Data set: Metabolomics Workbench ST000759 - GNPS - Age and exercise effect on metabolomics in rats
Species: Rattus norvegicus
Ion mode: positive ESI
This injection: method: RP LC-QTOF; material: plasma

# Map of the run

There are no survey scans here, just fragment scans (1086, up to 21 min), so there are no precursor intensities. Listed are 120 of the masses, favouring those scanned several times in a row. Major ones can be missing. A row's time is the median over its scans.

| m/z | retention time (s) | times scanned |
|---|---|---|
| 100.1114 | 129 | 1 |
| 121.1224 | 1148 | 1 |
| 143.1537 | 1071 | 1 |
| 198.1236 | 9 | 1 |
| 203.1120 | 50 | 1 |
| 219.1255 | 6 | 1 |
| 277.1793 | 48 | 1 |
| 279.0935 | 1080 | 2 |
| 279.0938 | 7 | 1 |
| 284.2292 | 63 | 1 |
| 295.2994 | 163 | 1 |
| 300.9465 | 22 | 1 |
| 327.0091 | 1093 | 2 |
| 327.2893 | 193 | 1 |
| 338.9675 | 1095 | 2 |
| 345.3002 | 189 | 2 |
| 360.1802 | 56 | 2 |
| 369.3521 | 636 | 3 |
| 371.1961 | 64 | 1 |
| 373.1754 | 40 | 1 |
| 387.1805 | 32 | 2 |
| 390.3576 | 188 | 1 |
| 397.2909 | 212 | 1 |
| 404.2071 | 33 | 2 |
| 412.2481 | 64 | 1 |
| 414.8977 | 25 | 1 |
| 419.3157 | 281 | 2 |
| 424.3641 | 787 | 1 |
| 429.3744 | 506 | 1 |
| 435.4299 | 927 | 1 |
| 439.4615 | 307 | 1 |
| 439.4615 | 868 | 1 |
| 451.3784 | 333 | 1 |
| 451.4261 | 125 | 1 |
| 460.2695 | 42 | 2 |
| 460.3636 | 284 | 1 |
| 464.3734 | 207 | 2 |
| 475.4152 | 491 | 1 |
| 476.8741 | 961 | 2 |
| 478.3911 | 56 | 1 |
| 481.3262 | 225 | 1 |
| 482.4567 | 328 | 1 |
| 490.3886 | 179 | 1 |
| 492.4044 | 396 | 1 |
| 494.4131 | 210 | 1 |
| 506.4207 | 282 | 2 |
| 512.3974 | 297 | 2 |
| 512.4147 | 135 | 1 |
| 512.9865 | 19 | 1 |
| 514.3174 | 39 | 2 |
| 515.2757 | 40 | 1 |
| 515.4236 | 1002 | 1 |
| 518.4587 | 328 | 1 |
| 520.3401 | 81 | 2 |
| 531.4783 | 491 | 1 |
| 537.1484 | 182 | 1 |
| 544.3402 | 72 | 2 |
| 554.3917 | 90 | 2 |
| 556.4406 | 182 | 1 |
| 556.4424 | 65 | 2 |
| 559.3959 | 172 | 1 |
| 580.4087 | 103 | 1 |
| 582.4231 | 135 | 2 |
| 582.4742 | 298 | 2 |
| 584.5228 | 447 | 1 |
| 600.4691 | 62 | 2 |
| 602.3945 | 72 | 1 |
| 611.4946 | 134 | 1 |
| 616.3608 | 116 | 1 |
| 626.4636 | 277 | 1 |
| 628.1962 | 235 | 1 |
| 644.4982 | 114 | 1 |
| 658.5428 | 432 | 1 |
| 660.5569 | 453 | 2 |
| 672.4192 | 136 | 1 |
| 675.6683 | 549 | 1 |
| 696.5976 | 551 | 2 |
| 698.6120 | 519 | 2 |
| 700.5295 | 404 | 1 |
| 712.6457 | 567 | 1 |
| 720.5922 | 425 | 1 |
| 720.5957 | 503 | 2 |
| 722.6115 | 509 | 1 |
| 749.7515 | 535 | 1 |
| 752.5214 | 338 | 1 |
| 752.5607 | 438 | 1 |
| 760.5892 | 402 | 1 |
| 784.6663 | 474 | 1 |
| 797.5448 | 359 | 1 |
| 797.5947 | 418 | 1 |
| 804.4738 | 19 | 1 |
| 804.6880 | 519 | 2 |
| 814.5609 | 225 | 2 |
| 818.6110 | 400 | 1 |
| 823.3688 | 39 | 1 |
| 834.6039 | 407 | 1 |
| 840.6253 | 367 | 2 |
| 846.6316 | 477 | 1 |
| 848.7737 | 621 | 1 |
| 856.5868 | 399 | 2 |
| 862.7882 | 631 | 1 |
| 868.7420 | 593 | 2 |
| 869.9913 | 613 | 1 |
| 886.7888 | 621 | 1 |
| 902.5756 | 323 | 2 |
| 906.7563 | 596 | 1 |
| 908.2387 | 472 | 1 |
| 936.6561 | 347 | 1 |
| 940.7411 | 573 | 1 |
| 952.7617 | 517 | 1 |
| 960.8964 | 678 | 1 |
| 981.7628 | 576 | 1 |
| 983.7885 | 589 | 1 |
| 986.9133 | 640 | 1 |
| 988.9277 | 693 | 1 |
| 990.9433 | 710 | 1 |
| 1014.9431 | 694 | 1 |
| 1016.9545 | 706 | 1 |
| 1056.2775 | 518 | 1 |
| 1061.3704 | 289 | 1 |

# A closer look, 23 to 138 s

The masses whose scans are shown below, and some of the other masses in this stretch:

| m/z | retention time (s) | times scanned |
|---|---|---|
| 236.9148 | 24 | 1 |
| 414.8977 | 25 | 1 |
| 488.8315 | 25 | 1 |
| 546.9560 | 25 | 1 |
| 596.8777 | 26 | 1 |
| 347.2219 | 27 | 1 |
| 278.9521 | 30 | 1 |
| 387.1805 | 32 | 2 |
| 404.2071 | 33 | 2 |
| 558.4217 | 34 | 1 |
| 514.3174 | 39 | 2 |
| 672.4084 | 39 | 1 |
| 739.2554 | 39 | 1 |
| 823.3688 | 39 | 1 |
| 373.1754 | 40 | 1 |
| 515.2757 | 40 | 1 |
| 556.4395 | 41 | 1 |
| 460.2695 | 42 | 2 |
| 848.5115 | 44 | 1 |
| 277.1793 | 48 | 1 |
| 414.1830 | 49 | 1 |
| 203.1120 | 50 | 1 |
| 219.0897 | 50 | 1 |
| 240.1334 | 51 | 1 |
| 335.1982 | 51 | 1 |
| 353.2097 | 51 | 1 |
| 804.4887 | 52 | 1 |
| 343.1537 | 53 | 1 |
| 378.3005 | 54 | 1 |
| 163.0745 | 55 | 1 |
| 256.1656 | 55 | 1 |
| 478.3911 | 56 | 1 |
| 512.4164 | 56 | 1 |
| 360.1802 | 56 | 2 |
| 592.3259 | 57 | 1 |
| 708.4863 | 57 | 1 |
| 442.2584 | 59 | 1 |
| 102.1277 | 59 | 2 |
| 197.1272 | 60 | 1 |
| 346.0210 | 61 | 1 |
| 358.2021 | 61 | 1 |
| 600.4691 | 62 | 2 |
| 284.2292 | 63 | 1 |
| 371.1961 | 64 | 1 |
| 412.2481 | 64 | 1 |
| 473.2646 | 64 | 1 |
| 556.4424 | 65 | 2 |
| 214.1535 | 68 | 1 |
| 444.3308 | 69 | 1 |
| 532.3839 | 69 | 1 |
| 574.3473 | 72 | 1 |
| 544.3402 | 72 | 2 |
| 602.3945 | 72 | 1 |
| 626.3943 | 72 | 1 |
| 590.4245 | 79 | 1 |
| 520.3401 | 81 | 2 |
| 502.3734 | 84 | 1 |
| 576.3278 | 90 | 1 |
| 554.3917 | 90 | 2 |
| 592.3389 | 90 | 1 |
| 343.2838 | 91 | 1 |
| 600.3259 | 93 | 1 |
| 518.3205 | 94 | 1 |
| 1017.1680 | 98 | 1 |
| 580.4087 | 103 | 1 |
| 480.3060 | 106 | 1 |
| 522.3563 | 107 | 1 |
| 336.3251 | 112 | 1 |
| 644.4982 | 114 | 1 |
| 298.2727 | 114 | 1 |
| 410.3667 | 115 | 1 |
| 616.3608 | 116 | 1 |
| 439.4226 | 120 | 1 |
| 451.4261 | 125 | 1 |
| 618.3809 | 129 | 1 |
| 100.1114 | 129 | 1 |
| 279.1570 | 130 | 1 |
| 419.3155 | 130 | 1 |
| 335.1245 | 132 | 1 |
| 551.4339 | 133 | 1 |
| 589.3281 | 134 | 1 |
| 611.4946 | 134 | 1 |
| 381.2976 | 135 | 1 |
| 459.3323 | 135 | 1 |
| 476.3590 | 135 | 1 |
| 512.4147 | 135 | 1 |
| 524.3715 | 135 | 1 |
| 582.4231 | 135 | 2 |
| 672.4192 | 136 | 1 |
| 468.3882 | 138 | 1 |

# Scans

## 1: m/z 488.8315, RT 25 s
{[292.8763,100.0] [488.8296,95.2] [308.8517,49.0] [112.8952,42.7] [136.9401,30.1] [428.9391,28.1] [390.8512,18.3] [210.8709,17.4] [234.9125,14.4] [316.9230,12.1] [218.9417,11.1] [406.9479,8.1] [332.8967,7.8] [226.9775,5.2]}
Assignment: Reads as inorganic or metal-containing ion.

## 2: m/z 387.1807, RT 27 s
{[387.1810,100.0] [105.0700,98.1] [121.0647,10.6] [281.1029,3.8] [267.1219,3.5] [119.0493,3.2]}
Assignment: Composition C22H27O6+; not identified further.
Peak assignments: 105.0700 C8H9+ | 121.0647 C8H9O+ | 387.1810 C22H27O6+ precursor

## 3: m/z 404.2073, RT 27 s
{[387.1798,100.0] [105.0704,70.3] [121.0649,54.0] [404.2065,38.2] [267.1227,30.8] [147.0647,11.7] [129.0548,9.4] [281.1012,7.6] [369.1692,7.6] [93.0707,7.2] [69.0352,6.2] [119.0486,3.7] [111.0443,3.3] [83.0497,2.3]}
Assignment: Ion C22H30NO6+, likely [M+NH4]+ of C22H26O6; structure open.
Peak assignments: 93.0707 C7H9+ | 105.0704 C8H9+ | 121.0649 C8H9O+ | 129.0548 C6H9O3+ | 147.0647 C6H11O4+ | 267.1227 C14H19O5+ | 281.1012 C14H17O6+ | 369.1692 C22H25O5+ loss of H2O + NH3 | 387.1798 C22H27O6+ loss of NH3 | 404.2065 C22H30NO6+ precursor
Candidates for C22H26O6 [M+NH4]+, with the chance of each: Cc1ccc(C2OC3COC(c4ccc(C)cc4)OC3C(C(O)CO)O2)cc1, p=47% | Cc1cccc(C2OC3COC(c4cccc(C)c4)OC3C(C(O)CO)O2)c1, p=6% | Cc1ccccc1C1OC2COC(c3ccccc3C)OC2C(C(O)CO)O1, p=5% | Cc1ccc(C2OCC(C3OC(c4ccc(C)cc4)OC3C(O)CO)O2)cc1, p=4% | other, p=38%

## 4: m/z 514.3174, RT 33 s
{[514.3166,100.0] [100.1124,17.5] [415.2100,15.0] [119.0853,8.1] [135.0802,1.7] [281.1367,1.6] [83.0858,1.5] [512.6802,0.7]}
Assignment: Formula candidates: C30H44NO6+, score 0.52. If C30H44NO6+: assigned product ions: 415.2100 C24H31O6+, 281.1367 C15H21O5+, 135.0802 C9H11O+, 119.0853 C9H11+, 100.1124 C6H14N+, 83.0858 C6H11+.

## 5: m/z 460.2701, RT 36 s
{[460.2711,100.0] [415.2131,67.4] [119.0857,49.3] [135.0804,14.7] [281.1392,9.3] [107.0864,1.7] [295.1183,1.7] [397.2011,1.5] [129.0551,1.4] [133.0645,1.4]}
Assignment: Ion formula probably C26H38NO6+.
Peak assignments: 119.0857 C9H11+ | 135.0804 C9H11O+ | 281.1392 C15H21O5+ | 415.2131 C24H31O6+ loss of C2H7N | 460.2711 C26H38NO6+ precursor

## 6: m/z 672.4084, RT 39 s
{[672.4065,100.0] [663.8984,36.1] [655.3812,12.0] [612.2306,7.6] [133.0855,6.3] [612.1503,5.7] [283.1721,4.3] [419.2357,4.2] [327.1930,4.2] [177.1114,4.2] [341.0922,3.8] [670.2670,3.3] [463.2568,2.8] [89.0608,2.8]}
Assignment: Precursor loses NH3 to 655.3812. Low-mass fragments fit 89.0608 C4H9O2+.

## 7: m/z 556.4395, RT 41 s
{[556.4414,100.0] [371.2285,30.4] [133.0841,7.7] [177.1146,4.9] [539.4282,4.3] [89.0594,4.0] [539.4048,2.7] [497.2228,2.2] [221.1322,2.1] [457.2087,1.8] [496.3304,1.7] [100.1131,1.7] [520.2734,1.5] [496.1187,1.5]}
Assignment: Low-mass fragments fit 100.1131 C6H14N+, 89.0594 C4H9O2+.

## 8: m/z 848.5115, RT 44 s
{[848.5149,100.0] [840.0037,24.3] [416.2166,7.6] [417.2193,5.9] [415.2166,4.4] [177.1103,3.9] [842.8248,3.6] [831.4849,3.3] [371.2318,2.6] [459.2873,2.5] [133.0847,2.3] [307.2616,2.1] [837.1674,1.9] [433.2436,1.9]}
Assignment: Precursor loses NH3 to 831.4849.

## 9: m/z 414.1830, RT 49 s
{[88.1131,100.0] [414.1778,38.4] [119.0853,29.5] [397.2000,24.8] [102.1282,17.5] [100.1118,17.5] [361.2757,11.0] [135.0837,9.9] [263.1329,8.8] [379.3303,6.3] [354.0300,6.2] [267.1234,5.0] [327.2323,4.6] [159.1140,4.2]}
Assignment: Low-mass fragments fit 119.0853 C9H11+, 102.1282 C6H16N+, 100.1118 C6H14N+, 88.1131 C5H14N+.

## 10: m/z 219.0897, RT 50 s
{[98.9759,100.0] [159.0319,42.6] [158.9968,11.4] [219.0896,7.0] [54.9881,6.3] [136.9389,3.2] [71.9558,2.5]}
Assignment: Reads as metal adduct ion.

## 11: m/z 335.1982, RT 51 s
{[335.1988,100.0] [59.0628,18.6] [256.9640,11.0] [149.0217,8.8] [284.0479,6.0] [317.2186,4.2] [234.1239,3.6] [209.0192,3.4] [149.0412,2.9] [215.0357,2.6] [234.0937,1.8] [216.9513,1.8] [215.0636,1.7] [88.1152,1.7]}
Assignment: Composition C18H32KO3+; not identified further. This ion alone may not settle the call.

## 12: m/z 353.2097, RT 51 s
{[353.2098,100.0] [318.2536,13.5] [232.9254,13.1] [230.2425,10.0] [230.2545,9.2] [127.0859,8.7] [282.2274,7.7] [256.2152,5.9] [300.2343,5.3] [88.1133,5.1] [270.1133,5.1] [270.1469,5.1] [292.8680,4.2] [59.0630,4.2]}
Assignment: Low-mass fragments fit 88.1133 C5H14N+.

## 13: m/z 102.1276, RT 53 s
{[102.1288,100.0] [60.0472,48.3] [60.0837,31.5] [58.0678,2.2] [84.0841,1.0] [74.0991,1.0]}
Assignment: Ion formula probably C6H16N+.

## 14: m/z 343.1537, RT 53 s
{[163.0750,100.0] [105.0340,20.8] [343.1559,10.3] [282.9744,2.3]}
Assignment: [M+H]+ of C20H22O5; best candidate, uncertain: Di(propylene glycol) dibenzoate, CC(COCC(C)OC(=O)c1ccccc1)OC(=O)c1ccccc1. Class: Benzene and substituted derivatives.
Peak assignments: 105.0340 C7H5O+ | 163.0750 C10H11O2+ | 343.1559 C20H23O5+ precursor
Candidates for C20H22O5 [M+H]+, with the chance of each: Di(propylene glycol) dibenzoate, CC(COCC(C)OC(=O)c1ccccc1)OC(=O)c1ccccc1, p=69% | 2-(2-benzoyloxypropoxy)propyl benzoate, CC(COC(=O)c1ccccc1)OCC(C)OC(=O)c1ccccc1, p=9% | 3-(3-benzoyloxypropoxy)propyl benzoate, O=C(OCCCOCCCOC(=O)c1ccccc1)c1ccccc1, p=8% | 2-(1-benzoyloxypropan-2-yloxy)propyl benzoate, CC(COC(=O)c1ccccc1)OC(C)COC(=O)c1ccccc1, p=8% | other, p=6%

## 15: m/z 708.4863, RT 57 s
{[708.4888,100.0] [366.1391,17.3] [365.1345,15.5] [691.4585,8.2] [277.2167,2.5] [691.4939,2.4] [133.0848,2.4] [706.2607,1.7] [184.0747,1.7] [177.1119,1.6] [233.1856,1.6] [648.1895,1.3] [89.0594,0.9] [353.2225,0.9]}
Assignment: Formula candidates: C43H66NO7+, score 0.29. Precursor loses NH3 to 691.4585. Low-mass fragments fit 89.0594 C4H9O2+.

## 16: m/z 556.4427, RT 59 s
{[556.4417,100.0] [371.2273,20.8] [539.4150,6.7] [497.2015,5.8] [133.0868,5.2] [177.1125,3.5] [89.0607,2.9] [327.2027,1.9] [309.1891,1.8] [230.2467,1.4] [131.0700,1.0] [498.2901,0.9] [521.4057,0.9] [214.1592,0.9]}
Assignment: [M+NH4]+ of C28H58O9; a weak lead is Octaethylene glycol monododecyl ether, CCCCCCCCCCCCOCCOCCOCCOCCOCCOCCOCCOCCO or something close to it. Class: Organooxygen compounds.
Peak assignments: 89.0607 C4H9O2+ | 131.0700 C6H11O3+ | 133.0868 C6H13O3+ | 177.1125 C8H17O4+ | 214.1592 C15H20N+ | 230.2467 C14H32NO+ | 327.2027 C14H31O8+ | 371.2273 C16H35O9+ | 521.4057 C28H57O8+ loss of H2O + NH3 | 539.4150 C28H59O9+ loss of NH3 | 556.4417 C28H62NO9+ precursor

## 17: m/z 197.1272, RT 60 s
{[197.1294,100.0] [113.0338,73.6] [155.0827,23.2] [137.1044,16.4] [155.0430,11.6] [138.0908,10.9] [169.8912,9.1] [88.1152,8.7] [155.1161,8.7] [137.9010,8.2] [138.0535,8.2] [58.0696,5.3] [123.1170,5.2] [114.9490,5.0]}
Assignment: Formula candidates: C10H17N2O2+, score 0.13. Precursor loses C2H2O to 155.1161, C3H9N to 138.0535. Low-mass fragments fit 123.1170 C9H15+, 113.0338 C4H5N2O2+.

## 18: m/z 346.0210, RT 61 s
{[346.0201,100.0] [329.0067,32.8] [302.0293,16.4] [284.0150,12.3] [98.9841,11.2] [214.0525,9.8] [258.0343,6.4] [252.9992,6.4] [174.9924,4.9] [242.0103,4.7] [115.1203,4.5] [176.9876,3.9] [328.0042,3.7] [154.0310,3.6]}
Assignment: Precursor loses CO2 to 302.0293.

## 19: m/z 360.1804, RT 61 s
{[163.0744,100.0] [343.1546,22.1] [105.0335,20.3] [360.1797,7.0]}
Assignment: Appears at about the same time as scan 14, and the two masses fit one molecule, C20H22O5, as [M+H]+ there and [M+NH4]+ here. [M+NH4]+ of C20H22O5; a weak lead is Di(propylene glycol) dibenzoate, CC(COCC(C)OC(=O)c1ccccc1)OC(=O)c1ccccc1 or something close to it.
Peak assignments: 105.0335 C7H5O+ | 163.0744 C10H11O2+ | 343.1546 C20H23O5+ loss of NH3 | 360.1797 C20H26NO5+ precursor
Candidates for C20H22O5 [M+NH4]+, with the chance of each: Di(propylene glycol) dibenzoate, CC(COCC(C)OC(=O)c1ccccc1)OC(=O)c1ccccc1, p=40% | 3-(3-benzoyloxypropoxy)propyl benzoate, O=C(OCCCOCCCOC(=O)c1ccccc1)c1ccccc1, p=8% | 2-(2-benzoyloxypropoxy)propyl benzoate, CC(COC(=O)c1ccccc1)OCC(C)OC(=O)c1ccccc1, p=4% | 2-(1-benzoyloxypropan-2-yloxy)propyl benzoate, CC(COC(=O)c1ccccc1)OC(C)COC(=O)c1ccccc1, p=3% | other, p=45%

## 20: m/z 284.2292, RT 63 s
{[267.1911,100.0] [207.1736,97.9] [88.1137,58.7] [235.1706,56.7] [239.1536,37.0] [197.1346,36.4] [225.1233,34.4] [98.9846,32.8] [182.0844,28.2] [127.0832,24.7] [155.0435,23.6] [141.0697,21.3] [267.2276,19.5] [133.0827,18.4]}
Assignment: Unknown.

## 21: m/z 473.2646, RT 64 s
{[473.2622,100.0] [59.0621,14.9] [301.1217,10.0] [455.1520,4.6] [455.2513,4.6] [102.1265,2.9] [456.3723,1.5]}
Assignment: Precursor loses H2O to 455.2513. Low-mass fragments fit 102.1265 C6H16N+.

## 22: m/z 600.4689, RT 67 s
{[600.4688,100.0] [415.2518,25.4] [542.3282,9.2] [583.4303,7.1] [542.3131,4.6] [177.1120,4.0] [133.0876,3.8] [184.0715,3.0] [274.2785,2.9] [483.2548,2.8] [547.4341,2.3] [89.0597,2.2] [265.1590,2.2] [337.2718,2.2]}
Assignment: [M+NH4]+ of C30H62O10; a weak lead is Polidocanol, CCCCCCCCCCCCOCCOCCOCCOCCOCCOCCOCCOCCOCCO or something close to it. Class: Organooxygen compounds.
Peak assignments: 89.0597 C4H9O2+ | 177.1120 C8H17O4+ | 265.1590 C19H21O+ | 415.2518 C18H39O10+ | 600.4688 C30H66NO10+ precursor

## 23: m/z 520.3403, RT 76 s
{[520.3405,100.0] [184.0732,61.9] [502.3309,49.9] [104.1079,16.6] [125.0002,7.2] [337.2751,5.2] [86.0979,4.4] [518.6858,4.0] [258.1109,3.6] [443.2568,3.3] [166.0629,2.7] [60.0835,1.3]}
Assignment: lysophosphatidylcholine; LPC 18:2; C26H50NO7P; [M+H]+. Double-bond position and branching are not determined.
Peak assignments: 104.1079 C5H14NO+ | 125.0002 C2H6O4P+ | 166.0629 C5H13NO3P+ | 184.0732 C5H15NO4P+ | 337.2751 C21H37O3+ | 443.2568 C23H40O6P+ | 502.3309 C26H49NO6P+ loss of H2O | 520.3405 C26H51NO7P+ precursor

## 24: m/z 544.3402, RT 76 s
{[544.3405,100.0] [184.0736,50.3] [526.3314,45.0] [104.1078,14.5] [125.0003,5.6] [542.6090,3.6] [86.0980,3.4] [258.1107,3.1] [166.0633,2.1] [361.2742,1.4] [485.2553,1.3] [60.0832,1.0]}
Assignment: LPC 20:4, C28H50NO7P, [M+H]+; lysophosphatidylcholine by its class-specific fragments.
Peak assignments: 104.1078 C5H14NO+ | 125.0003 C2H6O4P+ | 166.0633 C5H13NO3P+ | 184.0736 C5H15NO4P+ | 526.3314 C28H49NO6P+ loss of H2O | 544.3405 C28H51NO7P+ precursor

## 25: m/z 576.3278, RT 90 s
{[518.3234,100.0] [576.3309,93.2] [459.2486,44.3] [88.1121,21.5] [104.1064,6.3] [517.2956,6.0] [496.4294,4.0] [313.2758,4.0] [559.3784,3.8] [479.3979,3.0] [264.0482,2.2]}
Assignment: Formula candidates: C26H52NNaO9P+, score 0.22. Low-mass fragments fit 104.1064 C5H14NO+, 88.1121 C5H14N+.

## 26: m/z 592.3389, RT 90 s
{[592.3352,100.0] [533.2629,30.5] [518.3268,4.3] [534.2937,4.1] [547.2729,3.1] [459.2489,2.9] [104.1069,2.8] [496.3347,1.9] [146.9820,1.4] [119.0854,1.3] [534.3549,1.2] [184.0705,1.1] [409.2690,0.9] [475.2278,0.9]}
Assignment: Ion C30H52NNaO7P+, likely [M+Na]+ of C30H52NO7P; structure open. Class: Glycerophospholipids.
Peak assignments: 104.1069 C5H14NO+ | 119.0854 C9H11+ | 146.9820 C2H5NaO4P+ | 518.3268 C26H49NO7P+ loss of C4H3Na | 533.2629 C27H43NaO7P+ loss of C3H9N | 534.2937 C27H46NNaO6P+ loss of C3H6O | 592.3352 C30H52NNaO7P+ precursor

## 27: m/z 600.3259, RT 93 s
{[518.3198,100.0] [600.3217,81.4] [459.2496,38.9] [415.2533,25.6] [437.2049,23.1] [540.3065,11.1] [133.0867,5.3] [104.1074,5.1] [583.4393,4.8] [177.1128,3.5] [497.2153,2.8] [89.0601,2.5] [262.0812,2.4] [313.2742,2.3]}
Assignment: Precursor loses C2H4O2 to 540.3065. Low-mass fragments fit 133.0867 C6H13O3+, 104.1074 C5H14NO+.

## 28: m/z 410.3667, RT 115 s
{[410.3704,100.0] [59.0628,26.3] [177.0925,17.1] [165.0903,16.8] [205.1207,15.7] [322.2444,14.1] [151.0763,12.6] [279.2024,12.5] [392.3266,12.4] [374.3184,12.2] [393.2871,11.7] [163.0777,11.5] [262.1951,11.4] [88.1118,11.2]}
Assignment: Low-mass fragments fit 88.1118 C5H14N+.

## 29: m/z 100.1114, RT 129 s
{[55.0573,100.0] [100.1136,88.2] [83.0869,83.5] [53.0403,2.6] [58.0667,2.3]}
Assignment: Ion formula probably C6H14N+. A better scan would help confirm this.

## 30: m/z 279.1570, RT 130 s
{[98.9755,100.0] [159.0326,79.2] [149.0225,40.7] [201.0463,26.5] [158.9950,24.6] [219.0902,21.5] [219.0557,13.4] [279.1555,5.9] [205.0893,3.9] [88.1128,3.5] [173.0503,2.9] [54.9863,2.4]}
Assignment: Reads as calcium adduct ion (CaC10H27N2O4+).

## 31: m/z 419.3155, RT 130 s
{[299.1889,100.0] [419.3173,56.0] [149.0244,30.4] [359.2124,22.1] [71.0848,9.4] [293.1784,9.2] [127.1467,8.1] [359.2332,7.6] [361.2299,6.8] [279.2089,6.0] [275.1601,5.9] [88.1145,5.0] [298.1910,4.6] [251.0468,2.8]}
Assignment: Ion C26H43O4+, likely [M+H]+ of C26H42O4; structure open.

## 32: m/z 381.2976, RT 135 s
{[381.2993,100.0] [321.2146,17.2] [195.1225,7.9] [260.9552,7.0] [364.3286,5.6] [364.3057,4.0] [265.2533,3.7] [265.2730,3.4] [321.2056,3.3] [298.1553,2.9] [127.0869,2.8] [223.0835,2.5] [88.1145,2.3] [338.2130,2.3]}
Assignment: Unassigned.

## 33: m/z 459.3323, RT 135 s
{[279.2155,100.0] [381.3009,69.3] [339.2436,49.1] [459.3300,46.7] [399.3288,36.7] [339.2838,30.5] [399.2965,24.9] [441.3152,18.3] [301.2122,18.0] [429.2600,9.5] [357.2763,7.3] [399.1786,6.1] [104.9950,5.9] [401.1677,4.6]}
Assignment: Composition C25H47O7+; not identified further. This ion alone may not settle the call.

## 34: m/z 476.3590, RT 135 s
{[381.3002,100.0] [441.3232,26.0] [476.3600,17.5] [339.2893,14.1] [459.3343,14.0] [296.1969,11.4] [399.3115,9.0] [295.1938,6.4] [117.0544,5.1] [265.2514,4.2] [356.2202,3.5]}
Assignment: Ion formula probably C25H50NO7+.
Peak assignments: 117.0544 C5H9O3+ | 265.2514 C18H33O+ | 339.2893 C21H39O3+ | 381.3002 C23H41O4+ | 399.3115 C23H43O5+ loss of C2H7NO2 | 441.3232 C25H45O6+ loss of H2O + NH3 | 459.3343 C25H47O7+ loss of NH3 | 476.3600 C25H50NO7+ precursor

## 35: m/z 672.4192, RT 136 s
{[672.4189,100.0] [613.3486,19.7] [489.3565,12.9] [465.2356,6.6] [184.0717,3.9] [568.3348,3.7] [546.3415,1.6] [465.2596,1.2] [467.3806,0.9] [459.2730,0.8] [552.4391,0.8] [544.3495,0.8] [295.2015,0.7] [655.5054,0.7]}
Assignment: Ion formula probably C33H64NNaO9P+.
Peak assignments: 459.2730 C20H44O9P+ | 552.4391 C29H63NO6P+ | 568.3348 C28H52NNaO7P+ | 613.3486 C30H55NaO9P+ loss of C3H9N | 672.4189 C33H64NNaO9P+ precursor

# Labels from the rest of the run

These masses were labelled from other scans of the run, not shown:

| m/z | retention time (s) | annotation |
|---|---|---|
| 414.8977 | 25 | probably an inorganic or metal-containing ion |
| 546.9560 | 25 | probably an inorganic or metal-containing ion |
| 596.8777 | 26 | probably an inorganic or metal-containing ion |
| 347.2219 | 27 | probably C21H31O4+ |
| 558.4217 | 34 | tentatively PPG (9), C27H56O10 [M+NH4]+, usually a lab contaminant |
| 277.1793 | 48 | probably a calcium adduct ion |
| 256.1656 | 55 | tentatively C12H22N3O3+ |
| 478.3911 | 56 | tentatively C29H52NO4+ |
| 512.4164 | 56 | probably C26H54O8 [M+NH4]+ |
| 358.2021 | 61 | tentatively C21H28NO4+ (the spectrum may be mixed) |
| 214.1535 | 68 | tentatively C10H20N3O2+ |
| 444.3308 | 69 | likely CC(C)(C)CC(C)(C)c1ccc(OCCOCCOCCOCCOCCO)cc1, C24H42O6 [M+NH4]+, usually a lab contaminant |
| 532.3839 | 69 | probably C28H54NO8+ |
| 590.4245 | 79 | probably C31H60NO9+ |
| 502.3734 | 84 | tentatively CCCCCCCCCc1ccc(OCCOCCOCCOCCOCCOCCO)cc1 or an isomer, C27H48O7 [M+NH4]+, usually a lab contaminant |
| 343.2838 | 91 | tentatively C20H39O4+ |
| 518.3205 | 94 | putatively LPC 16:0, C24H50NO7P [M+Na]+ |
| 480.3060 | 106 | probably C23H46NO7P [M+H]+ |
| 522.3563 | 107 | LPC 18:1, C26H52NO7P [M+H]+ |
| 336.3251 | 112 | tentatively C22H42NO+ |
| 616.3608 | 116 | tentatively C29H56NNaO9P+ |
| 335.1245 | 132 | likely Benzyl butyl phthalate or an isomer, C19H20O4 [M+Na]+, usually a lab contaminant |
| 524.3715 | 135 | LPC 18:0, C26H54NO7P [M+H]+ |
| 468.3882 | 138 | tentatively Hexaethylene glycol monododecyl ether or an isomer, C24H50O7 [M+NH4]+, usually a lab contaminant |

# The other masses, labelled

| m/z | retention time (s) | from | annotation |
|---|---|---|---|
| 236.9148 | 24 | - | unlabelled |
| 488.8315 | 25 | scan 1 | probably an inorganic or metal-containing ion |
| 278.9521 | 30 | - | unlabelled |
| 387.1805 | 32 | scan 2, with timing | probably [M+H]+ of the molecule that gives 404.2071 (C22H26O6) |
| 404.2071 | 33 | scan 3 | probably C22H26O6 [M+NH4]+ |
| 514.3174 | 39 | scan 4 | unlabelled |
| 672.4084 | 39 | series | likely a PEG-type polymer or detergent, in a series with steps of C2H4O |
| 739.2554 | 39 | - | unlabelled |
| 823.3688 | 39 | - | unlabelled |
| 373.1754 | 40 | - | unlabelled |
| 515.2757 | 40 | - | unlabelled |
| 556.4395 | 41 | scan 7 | unlabelled |
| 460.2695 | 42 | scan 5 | tentatively C26H38NO6+ |
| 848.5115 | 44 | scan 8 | unlabelled |
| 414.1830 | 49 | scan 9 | unlabelled |
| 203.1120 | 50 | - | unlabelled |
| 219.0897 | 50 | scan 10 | probably a metal adduct ion |
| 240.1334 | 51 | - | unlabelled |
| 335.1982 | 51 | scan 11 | probably C18H32KO3+ |
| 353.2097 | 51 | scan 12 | unlabelled |
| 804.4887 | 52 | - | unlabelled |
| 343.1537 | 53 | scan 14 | tentatively Di(propylene glycol) dibenzoate, C20H22O5 [M+H]+, usually a lab contaminant |
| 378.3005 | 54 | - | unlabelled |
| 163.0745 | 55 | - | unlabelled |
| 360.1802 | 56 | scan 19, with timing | probably [M+NH4]+ of the molecule that gives 343.1537 (tentatively Di(propylene glycol) dibenzoate), usually a lab contaminant |
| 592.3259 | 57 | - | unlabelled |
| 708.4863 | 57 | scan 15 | unlabelled |
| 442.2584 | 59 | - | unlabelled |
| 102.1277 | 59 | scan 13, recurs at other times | tentatively C6H16N+ (perhaps background, or a peak's tail) |
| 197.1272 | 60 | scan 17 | unlabelled |
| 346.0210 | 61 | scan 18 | unlabelled |
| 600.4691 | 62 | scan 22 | tentatively Polidocanol or an isomer, C30H62O10 [M+NH4]+, usually a lab contaminant |
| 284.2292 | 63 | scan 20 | unlabelled |
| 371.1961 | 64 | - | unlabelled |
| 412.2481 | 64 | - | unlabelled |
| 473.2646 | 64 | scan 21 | unlabelled |
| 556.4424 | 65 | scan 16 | tentatively Octaethylene glycol monododecyl ether or an isomer, C28H58O9 [M+NH4]+, usually a lab contaminant |
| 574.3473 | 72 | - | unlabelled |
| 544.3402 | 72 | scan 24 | LPC 20:4, C28H50NO7P [M+H]+ |
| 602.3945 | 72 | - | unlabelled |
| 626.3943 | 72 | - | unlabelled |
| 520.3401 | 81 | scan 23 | LPC 18:2, C26H50NO7P [M+H]+ |
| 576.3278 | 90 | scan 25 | unlabelled |
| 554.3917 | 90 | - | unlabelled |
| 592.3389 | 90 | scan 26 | probably C30H52NO7P [M+Na]+ |
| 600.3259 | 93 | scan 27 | unlabelled |
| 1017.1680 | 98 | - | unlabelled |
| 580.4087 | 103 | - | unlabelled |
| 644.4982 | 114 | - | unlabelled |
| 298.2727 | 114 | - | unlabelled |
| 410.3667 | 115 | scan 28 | unlabelled |
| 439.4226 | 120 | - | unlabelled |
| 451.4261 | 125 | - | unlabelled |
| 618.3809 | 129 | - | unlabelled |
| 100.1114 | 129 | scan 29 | tentatively C6H14N+ |
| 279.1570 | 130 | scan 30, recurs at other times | probably a calcium adduct ion (perhaps background, or a peak's tail) |
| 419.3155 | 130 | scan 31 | probably C26H42O4 [M+H]+ |
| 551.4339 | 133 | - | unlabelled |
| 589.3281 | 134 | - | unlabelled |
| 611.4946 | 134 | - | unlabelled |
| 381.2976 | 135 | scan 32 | unlabelled |
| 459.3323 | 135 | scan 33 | probably C25H47O7+ |
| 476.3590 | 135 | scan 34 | tentatively C25H50NO7+ |
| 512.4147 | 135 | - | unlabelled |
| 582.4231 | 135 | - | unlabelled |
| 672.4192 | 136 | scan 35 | tentatively C33H64NNaO9P+ |

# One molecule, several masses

- At 33 s, 2 masses probably come from one molecule, C22H26O6: 404.2071 [M+NH4]+ and 387.1805 [M+H]+.
- At 53 s, 2 masses probably come from one molecule, tentatively Di(propylene glycol) dibenzoate (C20H22O5), usually a lab contaminant: 343.1537 [M+H]+ and 360.1802 [M+NH4]+.